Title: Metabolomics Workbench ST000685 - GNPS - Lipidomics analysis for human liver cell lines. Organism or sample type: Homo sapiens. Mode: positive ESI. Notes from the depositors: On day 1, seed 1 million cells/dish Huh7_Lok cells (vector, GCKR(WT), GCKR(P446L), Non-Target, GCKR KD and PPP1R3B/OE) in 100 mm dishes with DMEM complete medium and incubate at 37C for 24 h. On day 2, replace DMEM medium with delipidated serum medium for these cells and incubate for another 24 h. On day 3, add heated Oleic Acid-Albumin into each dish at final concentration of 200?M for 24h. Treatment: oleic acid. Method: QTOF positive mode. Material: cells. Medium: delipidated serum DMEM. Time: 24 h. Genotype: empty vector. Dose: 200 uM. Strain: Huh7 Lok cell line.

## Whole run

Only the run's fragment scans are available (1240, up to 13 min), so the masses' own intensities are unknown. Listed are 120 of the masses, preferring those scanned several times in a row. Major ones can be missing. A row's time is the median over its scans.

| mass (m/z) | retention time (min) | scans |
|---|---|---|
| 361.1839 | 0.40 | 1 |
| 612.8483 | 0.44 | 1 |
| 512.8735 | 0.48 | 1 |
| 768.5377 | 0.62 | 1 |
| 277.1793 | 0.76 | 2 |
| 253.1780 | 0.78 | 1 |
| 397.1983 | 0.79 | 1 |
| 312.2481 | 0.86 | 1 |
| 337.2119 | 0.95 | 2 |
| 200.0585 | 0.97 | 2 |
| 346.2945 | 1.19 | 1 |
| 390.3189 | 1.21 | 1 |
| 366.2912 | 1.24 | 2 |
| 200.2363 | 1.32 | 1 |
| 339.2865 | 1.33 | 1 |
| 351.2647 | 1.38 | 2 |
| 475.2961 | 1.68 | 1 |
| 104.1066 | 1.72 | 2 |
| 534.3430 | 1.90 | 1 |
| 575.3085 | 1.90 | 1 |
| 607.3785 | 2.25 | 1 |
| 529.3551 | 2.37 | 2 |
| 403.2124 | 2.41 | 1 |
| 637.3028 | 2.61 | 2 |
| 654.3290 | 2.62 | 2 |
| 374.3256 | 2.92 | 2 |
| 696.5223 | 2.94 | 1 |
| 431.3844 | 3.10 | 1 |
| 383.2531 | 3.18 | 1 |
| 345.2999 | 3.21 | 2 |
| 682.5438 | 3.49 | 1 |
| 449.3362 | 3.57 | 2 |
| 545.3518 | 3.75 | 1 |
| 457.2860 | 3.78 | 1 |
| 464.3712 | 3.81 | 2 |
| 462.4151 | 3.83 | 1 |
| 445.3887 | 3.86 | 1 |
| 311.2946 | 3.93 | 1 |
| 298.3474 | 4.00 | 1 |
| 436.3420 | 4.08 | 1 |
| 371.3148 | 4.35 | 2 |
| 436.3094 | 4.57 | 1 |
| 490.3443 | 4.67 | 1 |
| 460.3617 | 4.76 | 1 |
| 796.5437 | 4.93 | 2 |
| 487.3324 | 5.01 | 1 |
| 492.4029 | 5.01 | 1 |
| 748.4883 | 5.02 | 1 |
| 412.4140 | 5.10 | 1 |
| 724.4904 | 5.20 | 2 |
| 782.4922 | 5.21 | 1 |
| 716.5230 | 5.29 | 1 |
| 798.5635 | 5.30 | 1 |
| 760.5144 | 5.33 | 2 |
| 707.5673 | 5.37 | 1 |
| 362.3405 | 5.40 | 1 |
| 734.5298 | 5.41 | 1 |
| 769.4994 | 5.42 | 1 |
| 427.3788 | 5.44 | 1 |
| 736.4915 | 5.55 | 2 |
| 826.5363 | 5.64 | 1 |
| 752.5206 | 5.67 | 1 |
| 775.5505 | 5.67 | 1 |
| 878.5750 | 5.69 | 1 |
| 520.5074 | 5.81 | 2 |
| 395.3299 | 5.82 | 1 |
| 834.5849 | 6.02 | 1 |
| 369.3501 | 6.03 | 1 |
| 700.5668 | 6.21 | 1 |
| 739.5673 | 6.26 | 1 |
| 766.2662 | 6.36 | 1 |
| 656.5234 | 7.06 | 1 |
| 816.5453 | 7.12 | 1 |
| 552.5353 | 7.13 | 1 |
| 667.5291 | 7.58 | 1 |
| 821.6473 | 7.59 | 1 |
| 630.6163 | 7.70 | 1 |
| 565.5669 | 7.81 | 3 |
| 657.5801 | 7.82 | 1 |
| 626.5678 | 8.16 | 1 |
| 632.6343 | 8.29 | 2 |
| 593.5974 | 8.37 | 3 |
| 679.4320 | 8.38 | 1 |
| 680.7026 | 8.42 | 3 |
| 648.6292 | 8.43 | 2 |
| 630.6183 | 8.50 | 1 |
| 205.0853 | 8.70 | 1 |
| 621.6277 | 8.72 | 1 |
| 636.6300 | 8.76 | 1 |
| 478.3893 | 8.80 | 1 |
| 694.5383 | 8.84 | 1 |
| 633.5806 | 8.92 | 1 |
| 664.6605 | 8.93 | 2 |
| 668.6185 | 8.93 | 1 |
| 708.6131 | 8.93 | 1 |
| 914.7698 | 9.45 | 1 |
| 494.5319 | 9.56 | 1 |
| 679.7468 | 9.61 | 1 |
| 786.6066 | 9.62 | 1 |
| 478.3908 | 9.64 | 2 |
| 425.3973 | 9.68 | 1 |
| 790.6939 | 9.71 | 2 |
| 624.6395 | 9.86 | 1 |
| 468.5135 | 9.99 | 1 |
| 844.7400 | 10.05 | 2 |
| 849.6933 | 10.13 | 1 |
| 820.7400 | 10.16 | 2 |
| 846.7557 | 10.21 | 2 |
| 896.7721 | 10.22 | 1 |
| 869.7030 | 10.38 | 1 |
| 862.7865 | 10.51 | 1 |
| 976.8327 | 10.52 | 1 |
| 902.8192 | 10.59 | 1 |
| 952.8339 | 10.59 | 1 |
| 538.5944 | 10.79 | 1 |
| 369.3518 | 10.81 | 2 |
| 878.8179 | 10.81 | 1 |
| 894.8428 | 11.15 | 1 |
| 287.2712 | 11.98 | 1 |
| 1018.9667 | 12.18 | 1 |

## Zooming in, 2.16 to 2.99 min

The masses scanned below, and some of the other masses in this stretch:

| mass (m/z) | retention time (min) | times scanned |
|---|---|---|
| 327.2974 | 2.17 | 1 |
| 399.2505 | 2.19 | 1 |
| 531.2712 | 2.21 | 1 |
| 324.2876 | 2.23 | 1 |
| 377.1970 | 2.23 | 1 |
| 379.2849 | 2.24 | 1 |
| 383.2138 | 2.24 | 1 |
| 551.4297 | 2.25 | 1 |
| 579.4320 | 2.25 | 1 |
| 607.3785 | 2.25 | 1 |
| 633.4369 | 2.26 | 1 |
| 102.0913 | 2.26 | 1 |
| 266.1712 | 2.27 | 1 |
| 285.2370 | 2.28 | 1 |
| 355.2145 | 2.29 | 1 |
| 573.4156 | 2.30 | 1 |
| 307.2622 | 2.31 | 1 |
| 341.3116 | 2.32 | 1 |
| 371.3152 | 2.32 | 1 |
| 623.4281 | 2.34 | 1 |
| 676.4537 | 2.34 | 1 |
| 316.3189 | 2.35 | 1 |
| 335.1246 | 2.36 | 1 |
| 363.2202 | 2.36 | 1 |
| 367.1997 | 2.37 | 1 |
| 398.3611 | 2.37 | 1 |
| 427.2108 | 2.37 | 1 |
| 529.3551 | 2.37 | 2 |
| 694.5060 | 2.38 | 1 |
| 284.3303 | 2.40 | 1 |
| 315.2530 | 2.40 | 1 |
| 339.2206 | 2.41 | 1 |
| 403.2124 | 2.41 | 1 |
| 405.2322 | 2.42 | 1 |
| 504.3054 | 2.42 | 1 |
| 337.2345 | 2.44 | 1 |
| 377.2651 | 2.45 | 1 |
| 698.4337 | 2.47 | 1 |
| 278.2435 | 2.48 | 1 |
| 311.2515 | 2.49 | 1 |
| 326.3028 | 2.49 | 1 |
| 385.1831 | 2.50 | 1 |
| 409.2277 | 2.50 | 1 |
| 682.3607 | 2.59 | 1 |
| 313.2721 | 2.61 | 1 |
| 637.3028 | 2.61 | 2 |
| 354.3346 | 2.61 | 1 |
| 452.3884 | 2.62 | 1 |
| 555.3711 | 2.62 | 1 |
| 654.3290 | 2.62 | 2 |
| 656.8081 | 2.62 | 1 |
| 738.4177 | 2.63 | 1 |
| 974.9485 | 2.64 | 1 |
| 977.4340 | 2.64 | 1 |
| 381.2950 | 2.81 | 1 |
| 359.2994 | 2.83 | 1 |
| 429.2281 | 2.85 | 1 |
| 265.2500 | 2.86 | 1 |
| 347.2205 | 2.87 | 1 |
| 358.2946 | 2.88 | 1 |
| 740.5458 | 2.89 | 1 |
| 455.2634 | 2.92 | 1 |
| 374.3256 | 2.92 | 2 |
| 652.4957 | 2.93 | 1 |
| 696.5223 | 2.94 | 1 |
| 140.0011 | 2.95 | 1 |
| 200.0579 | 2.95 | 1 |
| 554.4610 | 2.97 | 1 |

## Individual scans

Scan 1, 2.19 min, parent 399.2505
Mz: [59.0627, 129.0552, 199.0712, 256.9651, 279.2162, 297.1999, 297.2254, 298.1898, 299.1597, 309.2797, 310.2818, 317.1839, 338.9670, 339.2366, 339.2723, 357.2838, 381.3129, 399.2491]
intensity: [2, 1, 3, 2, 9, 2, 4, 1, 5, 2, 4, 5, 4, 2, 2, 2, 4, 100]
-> Ion formula probably C18H40O7P+.

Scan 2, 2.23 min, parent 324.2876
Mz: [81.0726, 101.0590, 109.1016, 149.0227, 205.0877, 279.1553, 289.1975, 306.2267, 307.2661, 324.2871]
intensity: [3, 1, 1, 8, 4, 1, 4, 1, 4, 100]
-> Ion formula probably C20H38NO2+. A better scan would help confirm this.

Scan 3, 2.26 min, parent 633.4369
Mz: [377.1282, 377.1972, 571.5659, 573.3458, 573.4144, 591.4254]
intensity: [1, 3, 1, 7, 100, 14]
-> Tentative formulas, best first: C37H61O8+, score 0.35. Neutral losses: C2H2O to 591.4254, C2H4O2 to 573.4144.

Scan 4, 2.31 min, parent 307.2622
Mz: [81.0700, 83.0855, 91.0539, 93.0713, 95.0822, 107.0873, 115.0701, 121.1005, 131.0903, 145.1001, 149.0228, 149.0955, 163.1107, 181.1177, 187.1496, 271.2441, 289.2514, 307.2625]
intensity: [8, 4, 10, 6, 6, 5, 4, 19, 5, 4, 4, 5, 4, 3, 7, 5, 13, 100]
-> Composition C20H35O2+; not identified further.
Peak formulas, by exact mass:
  m/z 81.0700 C6H9+
  m/z 83.0855 C6H11+
  m/z 91.0539 C7H7+
  m/z 121.1005 C9H13+
  m/z 145.1001 C11H13+
  m/z 149.0955 C10H13O+
  m/z 163.1107 C11H15O+
  m/z 289.2514 C20H33O+ loss of H2O
  m/z 307.2625 precursor

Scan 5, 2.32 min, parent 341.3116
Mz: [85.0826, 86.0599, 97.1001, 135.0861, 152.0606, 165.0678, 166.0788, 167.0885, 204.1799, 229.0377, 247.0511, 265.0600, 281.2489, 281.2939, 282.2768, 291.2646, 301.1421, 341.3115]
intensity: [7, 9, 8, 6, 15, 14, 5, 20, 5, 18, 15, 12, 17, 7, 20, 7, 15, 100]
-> Small ions: 97.1001 C7H13+, 86.0599 C4H8NO+.

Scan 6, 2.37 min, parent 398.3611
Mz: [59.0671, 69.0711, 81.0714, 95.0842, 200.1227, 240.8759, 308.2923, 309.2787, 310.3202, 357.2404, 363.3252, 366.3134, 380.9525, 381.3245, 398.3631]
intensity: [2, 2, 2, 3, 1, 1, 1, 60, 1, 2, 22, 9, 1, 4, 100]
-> Ion formula probably C24H48NO3+. A better scan would help confirm this.
Ranked candidates for C24H48NO3 [M]+:
  CCCCCCCCC=CCCCCCCCC(=O)OCC[N+](C)(C)CCO, p=0.08
  something else, p=0.92
Peak formulas, by exact mass:
  m/z 95.0842 C7H11+
  m/z 309.2787 C20H37O2+ loss of C4H11NO
  m/z 363.3252 C24H43O2+ loss of H2O + NH3
  m/z 398.3631 precursor

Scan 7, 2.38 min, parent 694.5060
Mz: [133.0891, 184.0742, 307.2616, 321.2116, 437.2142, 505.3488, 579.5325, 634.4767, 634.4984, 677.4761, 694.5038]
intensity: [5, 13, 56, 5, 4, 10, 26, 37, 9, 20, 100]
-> Composition C34H73NNaO11+; not identified further. This ion alone may not settle the call.
Peak formulas, by exact mass:
  m/z 677.4761 C34H70NaO11+ loss of NH3
  m/z 694.5038 precursor

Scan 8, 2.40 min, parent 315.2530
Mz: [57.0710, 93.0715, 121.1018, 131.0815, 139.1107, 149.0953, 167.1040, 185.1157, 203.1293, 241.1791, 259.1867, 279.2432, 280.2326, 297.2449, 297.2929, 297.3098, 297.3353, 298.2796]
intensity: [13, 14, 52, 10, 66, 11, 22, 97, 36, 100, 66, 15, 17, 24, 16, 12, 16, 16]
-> [M+H]+ of C18H34O4; a weak lead is Dibutyl sebacate, CCCCOC(=O)CCCCCCCCC(=O)OCCCC or something close to it. Class: Fatty Acyls. A better scan would help confirm this.
Ranked candidates for C18H34O4 [M+H]+:
  Dibutyl sebacate, CCCCOC(=O)CCCCCCCCC(=O)OCCCC, p=0.30
  10-octoxy-10-oxodecanoic acid, CCCCCCCCOC(=O)CCCCCCCCC(=O)O, p=0.03
  something else, p=0.67
Peak formulas, by exact mass:
  m/z 57.0710 C4H9+
  m/z 121.1018 C9H13+
  m/z 139.1107 C9H15O+
  m/z 149.0953 C10H13O+
  m/z 185.1157 C10H17O3+
  m/z 203.1293 C10H19O4+
  m/z 241.1791 C14H25O3+ loss of C4H10O

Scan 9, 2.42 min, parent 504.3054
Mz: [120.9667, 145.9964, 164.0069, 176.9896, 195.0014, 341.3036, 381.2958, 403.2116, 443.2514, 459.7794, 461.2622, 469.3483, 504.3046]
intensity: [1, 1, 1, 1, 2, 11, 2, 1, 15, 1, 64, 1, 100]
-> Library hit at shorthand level: LPE 18:0 | C23H48NO7P | [M+Na]+.
Peak formulas, by exact mass:
  m/z 145.9964 C2H6NNaO3P+
  m/z 164.0069 C2H8NNaO4P+
  m/z 195.0014 C3H9NaO6P+
  m/z 341.3036 C21H41O3+
  m/z 381.2958 C21H42NaO4+
  m/z 443.2514 C21H41NaO6P+ loss of C2H7NO
  m/z 461.2622 C21H43NaO7P+ loss of C2H5N
  m/z 504.3046 precursor

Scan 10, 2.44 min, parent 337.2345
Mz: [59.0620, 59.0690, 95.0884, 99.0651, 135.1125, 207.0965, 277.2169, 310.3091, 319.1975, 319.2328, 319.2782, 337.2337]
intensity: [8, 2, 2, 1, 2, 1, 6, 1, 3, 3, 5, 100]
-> Elutes with scan 8, and together they fit one molecule, C18H34O4, as [M+H]+ there and [M+Na]+ here. That would make the ion C18H34NaO4+.

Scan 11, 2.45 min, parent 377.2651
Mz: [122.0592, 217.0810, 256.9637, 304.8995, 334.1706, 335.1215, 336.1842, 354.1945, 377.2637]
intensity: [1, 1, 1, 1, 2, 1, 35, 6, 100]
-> Composition C21H38NaO4+; not identified further. This ion alone may not settle the call.

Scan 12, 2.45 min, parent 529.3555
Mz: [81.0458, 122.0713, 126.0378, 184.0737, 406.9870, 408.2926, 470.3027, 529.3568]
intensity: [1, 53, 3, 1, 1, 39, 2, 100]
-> Ion C30H49N4O2S+, likely [M]+ of C30H49N4O2S; structure open.
Ranked candidates for C30H49N4O2S [M]+:
  CCCCCCCCC=CCCCCCCCC(=O)OCCc1sc[n+](Cc2cnc(C)nc2N)c1C (in silico), p=0.14
  something else, p=0.86
Peak formulas, by exact mass:
  m/z 122.0713 C6H8N3+
  m/z 126.0378 C6H8NS+
  m/z 529.3568 precursor

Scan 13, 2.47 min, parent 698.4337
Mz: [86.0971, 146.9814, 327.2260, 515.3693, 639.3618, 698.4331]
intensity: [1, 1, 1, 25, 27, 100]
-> Ion C35H66NNaO9P+, likely [M+Na]+ of C35H66NO9P; structure open.
Peak formulas, by exact mass:
  m/z 639.3618 C32H57NaO9P+ loss of C3H9N
  m/z 698.4331 precursor

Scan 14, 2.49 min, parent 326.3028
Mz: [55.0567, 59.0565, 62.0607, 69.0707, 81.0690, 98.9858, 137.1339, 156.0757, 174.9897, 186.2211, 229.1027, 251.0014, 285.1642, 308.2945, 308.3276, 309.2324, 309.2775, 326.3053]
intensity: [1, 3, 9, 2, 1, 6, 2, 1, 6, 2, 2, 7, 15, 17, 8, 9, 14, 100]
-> Ion formula probably C20H40NO2+. A better scan would help confirm this.

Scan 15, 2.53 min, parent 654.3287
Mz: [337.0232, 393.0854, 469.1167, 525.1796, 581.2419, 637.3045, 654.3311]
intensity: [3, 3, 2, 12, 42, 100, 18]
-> Ion formula probably C33H54NO8P2+.
Ranked candidates for C33H50O8P2 [M+NH4]+:
  CC(C)(C)c1ccc(OP2(=O)OCC3(CO2)COP(=O)(Oc2ccc(C(C)(C)C)cc2C(C)(C)C)OC3)c(C(C)(C)C)c1, p=0.38
  something else, p=0.62
Peak formulas, by exact mass:
  m/z 525.1796 C25H35O8P2+
  m/z 581.2419 C29H43O8P2+ loss of C4H11N
  m/z 637.3045 C33H51O8P2+ loss of NH3
  m/z 654.3311 precursor

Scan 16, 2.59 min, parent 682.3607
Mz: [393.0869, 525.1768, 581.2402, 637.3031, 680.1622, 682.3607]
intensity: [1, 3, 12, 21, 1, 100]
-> Tentative formulas, best first: C31H56NO15+, score 0.12; C38H52NO10+, score 0.08. Neutral losses: C2H7N to 637.3031.

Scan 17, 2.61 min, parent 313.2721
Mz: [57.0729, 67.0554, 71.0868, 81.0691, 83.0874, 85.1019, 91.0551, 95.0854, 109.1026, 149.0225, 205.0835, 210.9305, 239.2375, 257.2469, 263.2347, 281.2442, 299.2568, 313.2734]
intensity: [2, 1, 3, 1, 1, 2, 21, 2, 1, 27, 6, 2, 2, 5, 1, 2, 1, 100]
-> Composition C19H37O3+; not identified further.

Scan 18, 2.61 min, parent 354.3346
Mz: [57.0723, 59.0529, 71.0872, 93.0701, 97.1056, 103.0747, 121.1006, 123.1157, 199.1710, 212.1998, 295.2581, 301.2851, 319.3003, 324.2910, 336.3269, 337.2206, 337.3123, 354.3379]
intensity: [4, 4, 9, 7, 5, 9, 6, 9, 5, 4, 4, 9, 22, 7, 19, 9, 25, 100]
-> Ion formula probably C22H44NO2+.
Peak formulas, by exact mass:
  m/z 93.0701 C7H9+
  m/z 103.0747 C5H11O2+
  m/z 121.1006 C9H13+
  m/z 123.1157 C9H15+
  m/z 212.1998 C13H26NO+
  m/z 319.3003 C22H39O+ loss of H2O + NH3
  m/z 324.2910 C20H38NO2+ loss of C2H6
  m/z 336.3269 C22H42NO+ loss of H2O
  m/z 337.3123 C22H41O2+ loss of NH3
  m/z 354.3379 precursor

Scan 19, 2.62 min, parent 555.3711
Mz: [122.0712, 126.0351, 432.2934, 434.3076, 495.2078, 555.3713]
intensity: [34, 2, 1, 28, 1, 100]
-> Ion formula probably C32H51N4O2S+.
Ranked candidates for C32H51N4O2S [M]+:
  CCCCCC=CCC=CCCCCCCCCCC(=O)OCCc1sc[n+](Cc2cnc(C)nc2N)c1C (in silico), p=0.11
  CCCCCC=CCC=CCCCCCCCCCC(=O)Nc1nc(C)ncc1C[n+]1csc(CCO)c1C (in silico), p=0.04
  something else, p=0.85
Peak formulas, by exact mass:
  m/z 122.0712 C6H8N3+
  m/z 555.3713 precursor

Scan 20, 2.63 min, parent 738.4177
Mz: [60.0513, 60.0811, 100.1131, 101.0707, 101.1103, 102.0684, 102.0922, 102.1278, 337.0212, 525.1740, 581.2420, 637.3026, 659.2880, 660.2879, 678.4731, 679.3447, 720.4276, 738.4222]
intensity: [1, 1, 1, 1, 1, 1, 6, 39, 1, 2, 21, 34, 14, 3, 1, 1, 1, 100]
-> Small ions: 102.1278 C6H16N+, 102.0922 C5H12NO+.

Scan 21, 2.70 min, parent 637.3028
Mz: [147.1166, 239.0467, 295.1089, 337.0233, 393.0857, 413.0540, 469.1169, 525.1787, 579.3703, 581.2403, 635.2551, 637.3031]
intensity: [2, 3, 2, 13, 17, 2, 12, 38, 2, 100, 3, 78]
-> Ion formula probably C33H51O8P2+. This ion alone may not settle the call.
Peak formulas, by exact mass:
  m/z 393.0857 C15H23O8P2+
  m/z 469.1169 C21H27O8P2+
  m/z 525.1787 C25H35O8P2+
  m/z 581.2403 C29H43O8P2+ loss of C4H8
  m/z 637.3031 precursor

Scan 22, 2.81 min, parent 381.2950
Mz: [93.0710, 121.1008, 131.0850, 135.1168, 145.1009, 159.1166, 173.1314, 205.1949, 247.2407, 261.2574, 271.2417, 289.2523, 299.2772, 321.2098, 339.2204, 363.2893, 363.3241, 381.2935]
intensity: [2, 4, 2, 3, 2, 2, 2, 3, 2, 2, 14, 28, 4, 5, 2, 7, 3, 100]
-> Small ions: 159.1166 C12H15+, 145.1009 C11H13+, 135.1168 C10H15+, 121.1008 C9H13+, 93.0710 C7H9+.

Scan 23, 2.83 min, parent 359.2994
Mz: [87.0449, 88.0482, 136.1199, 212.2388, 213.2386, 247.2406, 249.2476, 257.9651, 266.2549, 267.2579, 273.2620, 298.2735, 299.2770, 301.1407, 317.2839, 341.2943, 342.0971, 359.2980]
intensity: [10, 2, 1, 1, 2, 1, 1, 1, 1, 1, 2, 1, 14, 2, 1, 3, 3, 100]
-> Neutral losses: C2H4O2 to 299.2770. Small ions: 87.0449 C4H7O2+.

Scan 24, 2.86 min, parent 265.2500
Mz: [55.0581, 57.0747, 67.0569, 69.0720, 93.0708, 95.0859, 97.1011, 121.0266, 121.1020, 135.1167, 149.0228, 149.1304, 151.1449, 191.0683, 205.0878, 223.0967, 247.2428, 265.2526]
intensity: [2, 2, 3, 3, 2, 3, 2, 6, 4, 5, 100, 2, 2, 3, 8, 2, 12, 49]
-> Composition C18H33O+; not identified further. Possibly formed in the source. Much of the strong signal is not assigned to this ion.

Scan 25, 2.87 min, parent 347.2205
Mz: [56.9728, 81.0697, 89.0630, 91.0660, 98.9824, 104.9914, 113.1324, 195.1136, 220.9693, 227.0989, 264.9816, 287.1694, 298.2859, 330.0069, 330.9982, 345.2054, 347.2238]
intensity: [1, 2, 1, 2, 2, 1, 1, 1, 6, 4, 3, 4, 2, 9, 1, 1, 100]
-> Small ions: 113.1324 C8H17+, 81.0697 C6H9+.

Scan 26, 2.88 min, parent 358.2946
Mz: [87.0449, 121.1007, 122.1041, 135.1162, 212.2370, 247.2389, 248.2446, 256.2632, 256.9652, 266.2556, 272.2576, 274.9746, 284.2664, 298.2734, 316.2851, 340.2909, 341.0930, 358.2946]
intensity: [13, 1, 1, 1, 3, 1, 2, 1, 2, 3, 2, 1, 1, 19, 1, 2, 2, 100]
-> Composition C20H40NO4+; not identified further.
Peak formulas, by exact mass:
  m/z 87.0449 C4H7O2+
  m/z 212.2370 C14H30N+
  m/z 256.2632 C16H34NO+
  m/z 272.2576 C16H34NO2+ loss of C4H6O2
  m/z 298.2734 C18H36NO2+ loss of C2H4O2
  m/z 316.2851 C18H38NO3+ loss of C2H2O
  m/z 358.2946 precursor

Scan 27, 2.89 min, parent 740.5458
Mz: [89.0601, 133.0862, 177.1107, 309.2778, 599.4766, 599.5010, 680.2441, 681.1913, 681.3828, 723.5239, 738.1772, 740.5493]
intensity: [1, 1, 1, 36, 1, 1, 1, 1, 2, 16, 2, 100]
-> Tentative formulas, best first: C45H74NO7+, score 0.27.

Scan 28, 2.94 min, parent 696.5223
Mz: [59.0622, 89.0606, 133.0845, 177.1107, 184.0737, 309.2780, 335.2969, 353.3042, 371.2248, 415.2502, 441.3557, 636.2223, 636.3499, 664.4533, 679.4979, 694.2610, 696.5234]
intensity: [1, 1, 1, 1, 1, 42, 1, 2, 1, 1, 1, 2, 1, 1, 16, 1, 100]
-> [M+NH4]+ of C36H70O11; a weak lead is CCCCCCCCC=CCCCCCCCC(=O)OCCOCCOCCOCCOCCOCCOCCOCCOCCO or something close to it.
Peak formulas, by exact mass:
  m/z 309.2780 C20H37O2+
  m/z 353.3042 C22H41O3+
  m/z 679.4979 C36H71O11+ loss of NH3
  m/z 696.5234 precursor

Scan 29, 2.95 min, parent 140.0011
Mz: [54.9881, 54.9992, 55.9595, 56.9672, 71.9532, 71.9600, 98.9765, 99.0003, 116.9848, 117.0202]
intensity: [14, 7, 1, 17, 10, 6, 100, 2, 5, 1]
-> Likely inorganic or metal-containing ion.

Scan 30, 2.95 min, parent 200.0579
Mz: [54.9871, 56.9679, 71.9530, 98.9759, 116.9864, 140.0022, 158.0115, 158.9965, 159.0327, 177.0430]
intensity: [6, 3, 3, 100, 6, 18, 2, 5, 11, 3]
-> Likely calcium adduct ion: CaC7H14NO3+.

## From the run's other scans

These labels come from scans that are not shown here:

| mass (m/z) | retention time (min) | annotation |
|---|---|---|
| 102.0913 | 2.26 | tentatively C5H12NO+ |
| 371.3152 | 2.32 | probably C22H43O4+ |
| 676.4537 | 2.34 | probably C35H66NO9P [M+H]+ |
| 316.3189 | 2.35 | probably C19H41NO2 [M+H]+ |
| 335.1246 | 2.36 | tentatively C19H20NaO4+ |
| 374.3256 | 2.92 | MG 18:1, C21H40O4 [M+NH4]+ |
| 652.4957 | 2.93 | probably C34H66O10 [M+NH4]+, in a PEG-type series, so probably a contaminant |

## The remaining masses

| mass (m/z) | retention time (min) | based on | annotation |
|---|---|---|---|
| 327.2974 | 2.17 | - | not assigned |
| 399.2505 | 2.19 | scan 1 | tentatively C18H40O7P+ |
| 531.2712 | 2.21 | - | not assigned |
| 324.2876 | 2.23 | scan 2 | tentatively C20H38NO2+ |
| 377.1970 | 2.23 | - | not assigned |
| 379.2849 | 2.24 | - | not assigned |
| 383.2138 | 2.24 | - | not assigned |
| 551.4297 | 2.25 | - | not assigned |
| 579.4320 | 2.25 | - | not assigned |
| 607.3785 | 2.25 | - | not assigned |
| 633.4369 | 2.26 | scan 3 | not assigned |
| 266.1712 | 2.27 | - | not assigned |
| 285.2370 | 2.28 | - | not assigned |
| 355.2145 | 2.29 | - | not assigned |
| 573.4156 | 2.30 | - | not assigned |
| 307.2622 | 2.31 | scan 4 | C20H35O2+ |
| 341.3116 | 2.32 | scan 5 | not assigned |
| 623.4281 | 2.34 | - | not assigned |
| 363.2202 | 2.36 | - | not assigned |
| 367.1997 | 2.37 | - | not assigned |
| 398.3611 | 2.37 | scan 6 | tentatively C24H48NO3+ |
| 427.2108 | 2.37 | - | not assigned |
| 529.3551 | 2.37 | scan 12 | probably C30H49N4O2S [M]+ |
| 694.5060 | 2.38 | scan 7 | probably C34H73NNaO11+ |
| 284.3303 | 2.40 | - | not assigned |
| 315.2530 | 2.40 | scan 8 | tentatively Dibutyl sebacate or an isomer, C18H34O4 [M+H]+, usually a lab contaminant |
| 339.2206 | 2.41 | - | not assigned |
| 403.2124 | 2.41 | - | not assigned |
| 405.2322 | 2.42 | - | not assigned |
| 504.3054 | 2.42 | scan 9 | putatively LPE 18:0, C23H48NO7P [M+Na]+ |
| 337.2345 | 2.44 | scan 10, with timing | probably [M+Na]+ of the molecule that gives 315.2530 (tentatively Dibutyl sebacate or an isomer), usually a lab contaminant |
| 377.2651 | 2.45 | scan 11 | probably C21H38NaO4+ |
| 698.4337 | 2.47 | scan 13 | probably C35H66NO9P [M+Na]+ |
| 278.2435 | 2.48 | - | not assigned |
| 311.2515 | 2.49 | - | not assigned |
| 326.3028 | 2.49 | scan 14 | tentatively C20H40NO2+ |
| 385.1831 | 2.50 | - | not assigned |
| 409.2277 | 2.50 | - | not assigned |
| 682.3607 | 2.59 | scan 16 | not assigned |
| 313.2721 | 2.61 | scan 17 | probably C19H37O3+ |
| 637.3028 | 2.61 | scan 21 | tentatively C33H51O8P2+ |
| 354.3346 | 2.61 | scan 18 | tentatively C22H44NO2+ |
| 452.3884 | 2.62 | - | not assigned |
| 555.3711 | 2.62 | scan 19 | tentatively C32H51N4O2S+ |
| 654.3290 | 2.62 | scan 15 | tentatively C33H54NO8P2+ |
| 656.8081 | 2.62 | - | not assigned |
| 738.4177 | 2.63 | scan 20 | not assigned |
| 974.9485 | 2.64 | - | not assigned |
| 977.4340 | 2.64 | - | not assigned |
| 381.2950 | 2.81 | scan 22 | not assigned |
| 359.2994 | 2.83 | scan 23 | not assigned |
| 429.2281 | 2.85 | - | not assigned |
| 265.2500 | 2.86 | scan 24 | probably C18H33O+ (the spectrum may be mixed) |
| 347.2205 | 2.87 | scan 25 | not assigned |
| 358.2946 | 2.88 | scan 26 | C20H40NO4+ |
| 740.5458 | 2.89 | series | probably a PEG-type polymer or detergent, one of a series with steps of C2H4O |
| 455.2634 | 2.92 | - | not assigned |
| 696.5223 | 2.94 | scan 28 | tentatively CCCCCCCCC=CCCCCCCCC(=O)OCCOCCOCCOCCOCCOCCOCCOCCOCCO or an isomer, C36H70O11 [M+NH4]+, usually a lab contaminant |
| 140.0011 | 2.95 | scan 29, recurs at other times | probably an inorganic or metal-containing ion (perhaps background, or a peak's tail) |
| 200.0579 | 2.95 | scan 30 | probably a calcium adduct ion |
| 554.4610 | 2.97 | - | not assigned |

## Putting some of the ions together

- At 2.40 min, 2 masses probably come from one molecule, tentatively Dibutyl sebacate or an isomer (C18H34O4), usually a lab contaminant: 315.2530 [M+H]+ and 337.2345 [M+Na]+.